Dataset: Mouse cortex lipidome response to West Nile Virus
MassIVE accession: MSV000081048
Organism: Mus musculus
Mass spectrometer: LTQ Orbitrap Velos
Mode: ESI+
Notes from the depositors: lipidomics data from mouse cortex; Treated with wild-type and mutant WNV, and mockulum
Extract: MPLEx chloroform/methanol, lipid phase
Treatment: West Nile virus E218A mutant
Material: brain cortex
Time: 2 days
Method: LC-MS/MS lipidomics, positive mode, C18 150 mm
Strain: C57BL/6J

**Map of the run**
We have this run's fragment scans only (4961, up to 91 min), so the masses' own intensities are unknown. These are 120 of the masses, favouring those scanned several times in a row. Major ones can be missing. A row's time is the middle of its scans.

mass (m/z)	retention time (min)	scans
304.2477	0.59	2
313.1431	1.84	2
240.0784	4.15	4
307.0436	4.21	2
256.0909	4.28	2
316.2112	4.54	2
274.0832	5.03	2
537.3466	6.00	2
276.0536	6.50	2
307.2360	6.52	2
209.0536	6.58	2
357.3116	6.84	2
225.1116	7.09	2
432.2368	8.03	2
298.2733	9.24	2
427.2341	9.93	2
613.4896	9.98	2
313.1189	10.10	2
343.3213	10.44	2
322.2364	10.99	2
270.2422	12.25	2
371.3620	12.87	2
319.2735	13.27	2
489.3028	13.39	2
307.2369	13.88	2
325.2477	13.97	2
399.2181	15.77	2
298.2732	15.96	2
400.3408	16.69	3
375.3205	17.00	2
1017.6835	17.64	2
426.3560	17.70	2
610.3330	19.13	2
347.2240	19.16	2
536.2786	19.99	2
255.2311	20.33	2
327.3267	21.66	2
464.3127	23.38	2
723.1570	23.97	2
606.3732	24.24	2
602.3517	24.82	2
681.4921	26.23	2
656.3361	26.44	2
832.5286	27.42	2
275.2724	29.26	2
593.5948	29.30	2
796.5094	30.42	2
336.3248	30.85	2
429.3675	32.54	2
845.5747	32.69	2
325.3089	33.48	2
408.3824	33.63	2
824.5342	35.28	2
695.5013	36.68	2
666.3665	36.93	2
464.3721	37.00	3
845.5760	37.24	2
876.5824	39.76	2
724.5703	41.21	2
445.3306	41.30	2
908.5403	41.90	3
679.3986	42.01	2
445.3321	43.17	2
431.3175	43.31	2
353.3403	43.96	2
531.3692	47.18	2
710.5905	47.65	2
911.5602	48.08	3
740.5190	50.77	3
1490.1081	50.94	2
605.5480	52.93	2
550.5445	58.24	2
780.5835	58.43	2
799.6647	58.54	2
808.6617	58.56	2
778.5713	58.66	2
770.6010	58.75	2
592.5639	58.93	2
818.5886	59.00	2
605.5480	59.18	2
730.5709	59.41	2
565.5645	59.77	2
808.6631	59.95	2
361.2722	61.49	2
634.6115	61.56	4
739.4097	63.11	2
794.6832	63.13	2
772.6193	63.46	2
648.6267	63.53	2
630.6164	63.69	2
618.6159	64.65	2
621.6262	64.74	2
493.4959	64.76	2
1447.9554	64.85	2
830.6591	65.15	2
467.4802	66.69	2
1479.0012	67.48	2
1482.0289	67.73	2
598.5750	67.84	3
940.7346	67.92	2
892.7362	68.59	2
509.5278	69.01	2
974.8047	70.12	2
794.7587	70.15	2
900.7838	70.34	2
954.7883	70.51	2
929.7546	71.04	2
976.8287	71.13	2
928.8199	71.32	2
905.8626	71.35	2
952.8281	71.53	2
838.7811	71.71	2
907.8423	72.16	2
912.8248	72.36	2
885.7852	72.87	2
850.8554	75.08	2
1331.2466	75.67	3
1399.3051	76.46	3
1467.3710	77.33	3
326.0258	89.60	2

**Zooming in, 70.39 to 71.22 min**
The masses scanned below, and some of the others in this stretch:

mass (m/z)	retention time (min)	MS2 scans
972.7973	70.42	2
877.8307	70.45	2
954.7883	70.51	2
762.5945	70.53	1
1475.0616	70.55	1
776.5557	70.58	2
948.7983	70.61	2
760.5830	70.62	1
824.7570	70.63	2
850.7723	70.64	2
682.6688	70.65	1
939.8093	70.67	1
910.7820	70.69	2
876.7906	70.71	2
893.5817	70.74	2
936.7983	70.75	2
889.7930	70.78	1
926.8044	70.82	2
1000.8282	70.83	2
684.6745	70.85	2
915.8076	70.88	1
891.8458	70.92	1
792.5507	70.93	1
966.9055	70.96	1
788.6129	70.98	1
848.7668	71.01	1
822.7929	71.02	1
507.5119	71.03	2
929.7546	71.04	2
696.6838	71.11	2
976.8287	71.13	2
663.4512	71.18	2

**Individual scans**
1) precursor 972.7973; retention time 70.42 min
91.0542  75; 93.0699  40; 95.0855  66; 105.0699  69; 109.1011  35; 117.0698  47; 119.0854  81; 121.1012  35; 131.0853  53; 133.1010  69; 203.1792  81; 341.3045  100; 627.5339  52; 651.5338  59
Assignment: Lipid: TG 60:10 (C63H102O6, [M+NH4]+). Sum composition; the individual chains are not resolved.
Peak formulas, by exact mass:
651.5338 C43H71O4+
627.5339 C41H71O4+
341.3045 C21H41O3+
203.1792 C15H23+
133.1010 C10H13+
131.0853 C10H11+
121.1012 C9H13+
119.0854 C9H11+
117.0698 C9H9+
109.1011 C8H13+
105.0699 C8H9+
95.0855 C7H11+
93.0699 C7H9+
91.0542 C7H7+

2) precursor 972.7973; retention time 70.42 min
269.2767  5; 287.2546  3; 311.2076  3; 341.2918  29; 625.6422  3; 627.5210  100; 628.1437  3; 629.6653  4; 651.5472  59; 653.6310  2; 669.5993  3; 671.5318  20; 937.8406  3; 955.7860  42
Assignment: Ion formula probably C63H106NO6+. Estimated probability 0.86.
Peak formulas, by exact mass:
651.5472 C47H71O+
627.5210 C40H69NO4+•

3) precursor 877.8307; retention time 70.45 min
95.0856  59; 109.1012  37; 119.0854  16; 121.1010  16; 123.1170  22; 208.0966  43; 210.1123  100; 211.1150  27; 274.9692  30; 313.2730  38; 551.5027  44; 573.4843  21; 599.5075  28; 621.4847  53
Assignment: Ion formula probably C55H109N2O5+. This ion alone may not settle the call. Estimated probability 0.64.
Peak formulas, by exact mass:
551.5027 C35H67O4+
313.2730 C19H37O3+
210.1123 C11H16NO3+
208.0966 C11H14NO3+
123.1170 C9H15+
121.1010 C9H13+
119.0854 C9H11+
109.1012 C8H13+
95.0856 C7H11+

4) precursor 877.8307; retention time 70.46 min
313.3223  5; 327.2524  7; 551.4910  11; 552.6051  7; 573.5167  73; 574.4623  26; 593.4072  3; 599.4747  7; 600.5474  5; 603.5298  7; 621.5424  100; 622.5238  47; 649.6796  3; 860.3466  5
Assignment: Ion formula probably C55H109N2O5+. This ion alone may not settle the call.

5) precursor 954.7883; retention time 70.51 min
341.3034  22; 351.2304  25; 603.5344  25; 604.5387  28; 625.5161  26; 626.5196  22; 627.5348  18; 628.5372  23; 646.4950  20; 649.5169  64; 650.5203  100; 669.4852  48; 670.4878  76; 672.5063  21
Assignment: Ion formula probably C63H104NO5+. This ion alone may not settle the call. Estimated probability 0.87.
Peak formulas, by exact mass:
669.4852 C45H65O4+
649.5169 C43H69O4+
646.4950 C43H66O4+•
627.5348 C41H71O4+
625.5161 C41H69O4+
603.5344 C39H71O4+
351.2304 C24H31O2+
341.3034 C21H41O3+

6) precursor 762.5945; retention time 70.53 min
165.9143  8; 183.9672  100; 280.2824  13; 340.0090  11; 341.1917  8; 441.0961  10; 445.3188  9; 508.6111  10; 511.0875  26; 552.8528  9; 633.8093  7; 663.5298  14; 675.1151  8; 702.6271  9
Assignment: Ion formula probably C42H85NO8P+. A better scan would help confirm this.

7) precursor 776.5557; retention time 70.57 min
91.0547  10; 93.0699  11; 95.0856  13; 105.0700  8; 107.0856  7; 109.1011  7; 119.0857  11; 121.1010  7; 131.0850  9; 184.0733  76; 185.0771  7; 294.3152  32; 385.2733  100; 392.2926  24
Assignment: Ion formula C45H79NO7P+; adduct and structure open. Estimated probability 1.00. Class: Glycerophospholipids.
Peak formulas, by exact mass:
392.2926 C20H43NO4P+
385.2733 C25H37O3+
294.3152 C20H40N+
184.0733 C5H15NO4P+
131.0850 C10H11+
121.1010 C9H13+
119.0857 C9H11+
109.1011 C8H13+
107.0856 C8H11+
105.0700 C8H9+
95.0856 C7H11+
93.0699 C7H9+
91.0547 C7H7+

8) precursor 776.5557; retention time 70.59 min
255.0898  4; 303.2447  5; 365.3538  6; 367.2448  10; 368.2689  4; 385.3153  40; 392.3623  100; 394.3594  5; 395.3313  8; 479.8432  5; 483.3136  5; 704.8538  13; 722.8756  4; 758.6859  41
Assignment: Ion formula C45H79NO7P+; adduct and structure open. A better scan would help confirm this.

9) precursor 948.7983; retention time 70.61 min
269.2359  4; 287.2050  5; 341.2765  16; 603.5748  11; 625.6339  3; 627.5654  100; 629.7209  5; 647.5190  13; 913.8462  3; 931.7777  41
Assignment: Ion formula probably C61H106NO6+.

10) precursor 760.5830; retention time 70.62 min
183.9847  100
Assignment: Ion formula C42H83NO8P+; adduct and structure open. A better scan would help confirm this. Some main peaks are unassigned, so the spectrum may be mixed.

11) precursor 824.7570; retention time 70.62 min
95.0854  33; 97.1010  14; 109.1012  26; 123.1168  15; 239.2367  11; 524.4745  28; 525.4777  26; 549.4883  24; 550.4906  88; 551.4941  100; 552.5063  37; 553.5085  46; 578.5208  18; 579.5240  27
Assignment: Low-mass fragments fit 123.1168 C9H15+, 109.1012 C8H13+, 97.1010 C7H13+, 95.0854 C7H11+.

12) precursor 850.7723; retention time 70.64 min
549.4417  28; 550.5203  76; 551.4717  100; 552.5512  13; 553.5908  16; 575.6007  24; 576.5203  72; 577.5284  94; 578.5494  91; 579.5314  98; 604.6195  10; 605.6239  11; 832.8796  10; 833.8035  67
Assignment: Ion formula probably C53H102NO6+. What was isolated is the M+2 isotope of that ion.

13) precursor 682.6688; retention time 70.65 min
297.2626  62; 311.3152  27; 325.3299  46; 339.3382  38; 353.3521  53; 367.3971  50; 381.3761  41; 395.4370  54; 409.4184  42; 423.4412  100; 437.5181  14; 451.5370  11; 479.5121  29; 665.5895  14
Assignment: Ion formula probably C43H88NO4+. Some main peaks are unassigned, so the spectrum may be mixed.

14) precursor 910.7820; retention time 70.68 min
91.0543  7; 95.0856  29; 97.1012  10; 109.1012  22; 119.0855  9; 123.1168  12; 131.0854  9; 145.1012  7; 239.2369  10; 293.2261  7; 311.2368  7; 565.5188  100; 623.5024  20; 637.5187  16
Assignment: Level 3: TG 55:6 | C58H100O6 | [M+NH4]+.
Peak formulas, by exact mass:
637.5187 C42H69O4+
623.5024 C41H67O4+
565.5188 C36H69O4+
311.2368 C22H31O+
293.2261 C22H29+
239.2369 C16H31O+
145.1012 C11H13+
131.0854 C10H11+
123.1168 C9H15+
119.0855 C9H11+
109.1012 C8H13+
97.1012 C7H13+
95.0856 C7H11+
91.0543 C7H7+

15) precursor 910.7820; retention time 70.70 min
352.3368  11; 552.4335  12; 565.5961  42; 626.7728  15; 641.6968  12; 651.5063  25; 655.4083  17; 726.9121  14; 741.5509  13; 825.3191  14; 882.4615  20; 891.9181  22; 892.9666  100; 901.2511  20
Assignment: Ion formula probably C58H104NO6+.

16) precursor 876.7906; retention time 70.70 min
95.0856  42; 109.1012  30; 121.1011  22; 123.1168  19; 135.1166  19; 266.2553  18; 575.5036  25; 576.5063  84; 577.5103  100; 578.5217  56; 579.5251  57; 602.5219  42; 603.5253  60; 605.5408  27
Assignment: Low-mass fragments fit 135.1166 C10H15+, 123.1168 C9H15+, 121.1011 C9H13+, 109.1012 C8H13+, 95.0856 C7H11+.

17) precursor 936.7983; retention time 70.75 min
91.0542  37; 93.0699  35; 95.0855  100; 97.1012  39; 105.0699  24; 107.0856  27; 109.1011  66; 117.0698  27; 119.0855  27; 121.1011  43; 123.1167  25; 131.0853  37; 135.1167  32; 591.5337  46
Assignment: C60H106NO6+; most likely C60H102O6 as [M+NH4]+. No structure assigned. Estimated probability 0.97. Class: Glycerolipids.
Peak formulas, by exact mass:
591.5337 C38H71O4+
135.1167 C10H15+
131.0853 C10H11+
123.1167 C9H15+
121.1011 C9H13+
119.0855 C9H11+
117.0698 C9H9+
109.1011 C8H13+
107.0856 C8H11+
105.0699 C8H9+
97.1012 C7H13+
95.0855 C7H11+
93.0699 C7H9+
91.0542 C7H7+

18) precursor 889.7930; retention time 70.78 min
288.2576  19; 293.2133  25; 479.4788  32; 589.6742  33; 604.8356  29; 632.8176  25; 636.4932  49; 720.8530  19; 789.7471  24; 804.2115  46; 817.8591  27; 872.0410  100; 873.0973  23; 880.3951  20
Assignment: Ion formula probably C55H105N2O6+. This ion alone may not settle the call.

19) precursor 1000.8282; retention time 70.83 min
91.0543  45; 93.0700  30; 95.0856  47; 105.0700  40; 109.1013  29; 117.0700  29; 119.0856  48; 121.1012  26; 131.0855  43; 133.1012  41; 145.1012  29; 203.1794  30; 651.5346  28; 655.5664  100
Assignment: triacylglycerol; TG 62:10; C65H106O6; [M+NH4]+. Sum composition; the individual chains are not resolved.
Peak formulas, by exact mass:
655.5664 C43H75O4+
651.5346 C43H71O4+
203.1794 C15H23+
145.1012 C11H13+
133.1012 C10H13+
131.0855 C10H11+
121.1012 C9H13+
119.0856 C9H11+
117.0700 C9H9+
109.1013 C8H13+
105.0700 C8H9+
95.0856 C7H11+
93.0700 C7H9+
91.0543 C7H7+

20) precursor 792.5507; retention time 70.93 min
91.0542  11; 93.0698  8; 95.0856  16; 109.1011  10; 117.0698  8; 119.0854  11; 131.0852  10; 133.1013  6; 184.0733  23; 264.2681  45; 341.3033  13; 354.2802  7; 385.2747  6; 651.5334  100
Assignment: Ion formula C45H79NO8P+; adduct and structure open. Estimated probability 1.00. Class: Glycerophospholipids.
Peak formulas, by exact mass:
385.2747 C25H37O3+
354.2802 C24H36NO+
341.3033 C21H41O3+
264.2681 C18H34N+
184.0733 C5H15NO4P+
133.1013 C10H13+
131.0852 C10H11+
119.0854 C9H11+
117.0698 C9H9+
109.1011 C8H13+
95.0856 C7H11+
93.0698 C7H9+
91.0542 C7H7+

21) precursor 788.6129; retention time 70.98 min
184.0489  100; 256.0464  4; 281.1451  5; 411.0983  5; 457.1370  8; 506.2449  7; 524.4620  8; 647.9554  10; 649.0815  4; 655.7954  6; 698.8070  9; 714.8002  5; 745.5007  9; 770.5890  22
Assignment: Ion formula probably C44H87NO8P+. Estimated probability 0.75. Class: Glycerophospholipids.

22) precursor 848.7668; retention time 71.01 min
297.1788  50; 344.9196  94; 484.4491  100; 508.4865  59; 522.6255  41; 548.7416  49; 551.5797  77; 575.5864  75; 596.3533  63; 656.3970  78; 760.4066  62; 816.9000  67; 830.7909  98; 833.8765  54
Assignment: Ion formula probably C53H102NO6+.

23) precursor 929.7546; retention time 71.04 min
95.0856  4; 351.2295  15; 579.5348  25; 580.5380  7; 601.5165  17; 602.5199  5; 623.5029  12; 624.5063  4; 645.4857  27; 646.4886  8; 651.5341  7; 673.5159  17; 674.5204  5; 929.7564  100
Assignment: Ion formula probably C59H102NaO6+.
Peak formulas, by exact mass:
929.7564 C59H102NaO6+ precursor
673.5159 C43H70NaO4+
645.4857 C41H66NaO4+
351.2295 C22H32NaO2+
95.0856 C7H11+

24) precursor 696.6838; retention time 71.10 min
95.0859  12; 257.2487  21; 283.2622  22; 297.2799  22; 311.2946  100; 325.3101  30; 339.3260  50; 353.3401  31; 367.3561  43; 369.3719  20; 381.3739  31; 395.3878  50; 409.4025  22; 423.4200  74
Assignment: C44H90NO4+; most likely C44H86O4 as [M+NH4]+. No structure assigned. Estimated probability 0.93.
Peak formulas, by exact mass:
423.4200 C28H55O2+
409.4025 C27H53O2+
395.3878 C26H51O2+
381.3739 C25H49O2+
369.3719 C24H49O2+
367.3561 C24H47O2+
353.3401 C23H45O2+
339.3260 C22H43O2+
325.3101 C21H41O2+
311.2946 C20H39O2+
297.2799 C19H37O2+
283.2622 C18H35O2+
257.2487 C16H33O2+
95.0859 C7H11+

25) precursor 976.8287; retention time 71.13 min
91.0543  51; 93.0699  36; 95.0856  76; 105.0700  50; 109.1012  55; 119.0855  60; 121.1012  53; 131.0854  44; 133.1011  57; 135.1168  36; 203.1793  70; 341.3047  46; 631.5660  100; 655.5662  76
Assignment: Lipid: TG 60:8 (C63H106O6, [M+NH4]+).
Peak formulas, by exact mass:
655.5662 C43H75O4+
631.5660 C41H75O4+
341.3047 C21H41O3+
203.1793 C15H23+
135.1168 C10H15+
133.1011 C10H13+
131.0854 C10H11+
121.1012 C9H13+
119.0855 C9H11+
109.1012 C8H13+
105.0700 C8H9+
95.0856 C7H11+
93.0699 C7H9+
91.0543 C7H7+

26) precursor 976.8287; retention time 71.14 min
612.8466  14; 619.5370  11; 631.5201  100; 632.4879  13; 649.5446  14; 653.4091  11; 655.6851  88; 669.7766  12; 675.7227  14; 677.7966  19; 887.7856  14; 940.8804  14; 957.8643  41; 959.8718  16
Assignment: Ion formula probably C63H110NO6+.

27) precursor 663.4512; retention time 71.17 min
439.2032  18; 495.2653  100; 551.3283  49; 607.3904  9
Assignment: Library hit: Tris(2,4-di-tert-butylphenyl)phosphate; C42H63O4P; [M+H]+; CC(C)(C)c1ccc(OP(=O)(Oc2ccc(C(C)(C)C)cc2C(C)(C)C)Oc2ccc(C(C)(C)C)cc2C(C)(C)C)c(C(C)(C)C)c1. Stereochemistry is not determined. Class: Organic acids and derivatives > Organic phosphoric acids and derivatives.
Peak formulas, by exact mass:
607.3904 C38H56O4P+ loss of C4H8
551.3283 C34H48O4P+
495.2653 C30H40O4P+
439.2032 C26H32O4P+

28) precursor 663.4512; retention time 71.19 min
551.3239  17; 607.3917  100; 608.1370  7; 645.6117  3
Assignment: Tentatively Tris(2,4-di-tert-butylphenyl)phosphate, CC(C)(C)c1ccc(OP(=O)(Oc2ccc(C(C)(C)C)cc2C(C)(C)C)Oc2ccc(C(C)(C)C)cc2C(C)(C)C)c(C(C)(C)C)c1 or a related isomer (C42H63O4P, [M+H]+). Estimated probability 0.60. Class: Organic phosphoric acids and derivatives.
Peak formulas, by exact mass:
607.3917 C38H56O4P+ loss of C4H8
Chance of each structure for C42H63O4P [M+H]+:
Tris(2,4-di-tert-butylphenyl)phosphate, CC(C)(C)c1ccc(OP(=O)(Oc2ccc(C(C)(C)C)cc2C(C)(C)C)Oc2ccc(C(C)(C)C)cc2C(C)(C)C)c(C(C)(C)C)c1 38%
something else 62%

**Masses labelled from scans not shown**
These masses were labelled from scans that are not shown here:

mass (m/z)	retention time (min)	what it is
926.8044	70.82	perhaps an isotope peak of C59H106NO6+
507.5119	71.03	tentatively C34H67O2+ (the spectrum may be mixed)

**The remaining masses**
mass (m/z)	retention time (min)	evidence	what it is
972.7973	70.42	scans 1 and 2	TG 60:10, C63H102O6 [M+NH4]+
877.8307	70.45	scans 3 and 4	tentatively C55H109N2O5+
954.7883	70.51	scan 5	tentatively C63H104NO5+
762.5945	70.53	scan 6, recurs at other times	tentatively C42H85NO8P+ (perhaps background, or a peak's tail)
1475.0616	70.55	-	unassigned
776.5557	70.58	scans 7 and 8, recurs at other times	C45H79NO7P+ (perhaps background, or a peak's tail)
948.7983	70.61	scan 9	tentatively C61H106NO6+
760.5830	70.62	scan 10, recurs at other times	probably C42H83NO8P+ (the spectrum may be mixed) (perhaps background, or a peak's tail)
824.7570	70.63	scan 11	unassigned
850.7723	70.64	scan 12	perhaps an isotope peak of C53H102NO6+
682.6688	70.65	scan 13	tentatively C43H88NO4+ (the spectrum may be mixed)
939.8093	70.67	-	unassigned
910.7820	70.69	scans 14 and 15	TG 55:6, C58H100O6 [M+NH4]+
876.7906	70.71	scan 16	unassigned
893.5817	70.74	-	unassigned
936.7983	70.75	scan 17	probably C60H102O6 [M+NH4]+
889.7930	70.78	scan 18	tentatively C55H105N2O6+
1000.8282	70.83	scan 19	TG 62:10, C65H106O6 [M+NH4]+
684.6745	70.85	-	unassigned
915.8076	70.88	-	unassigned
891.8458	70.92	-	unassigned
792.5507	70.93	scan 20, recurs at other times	C45H79NO8P+ (perhaps background, or a peak's tail)
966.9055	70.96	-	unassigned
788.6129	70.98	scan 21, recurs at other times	tentatively C44H87NO8P+ (perhaps background, or a peak's tail)
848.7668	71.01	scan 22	tentatively C53H102NO6+
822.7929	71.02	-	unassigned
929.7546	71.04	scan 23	tentatively C59H102NaO6+
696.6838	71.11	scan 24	probably C44H86O4 [M+NH4]+
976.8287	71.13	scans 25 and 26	TG 60:8, C63H106O6 [M+NH4]+
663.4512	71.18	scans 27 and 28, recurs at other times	putatively Tris(2,4-di-tert-butylphenyl)phosphate, C42H63O4P [M+H]+, usually a lab contaminant (perhaps background, or a peak's tail)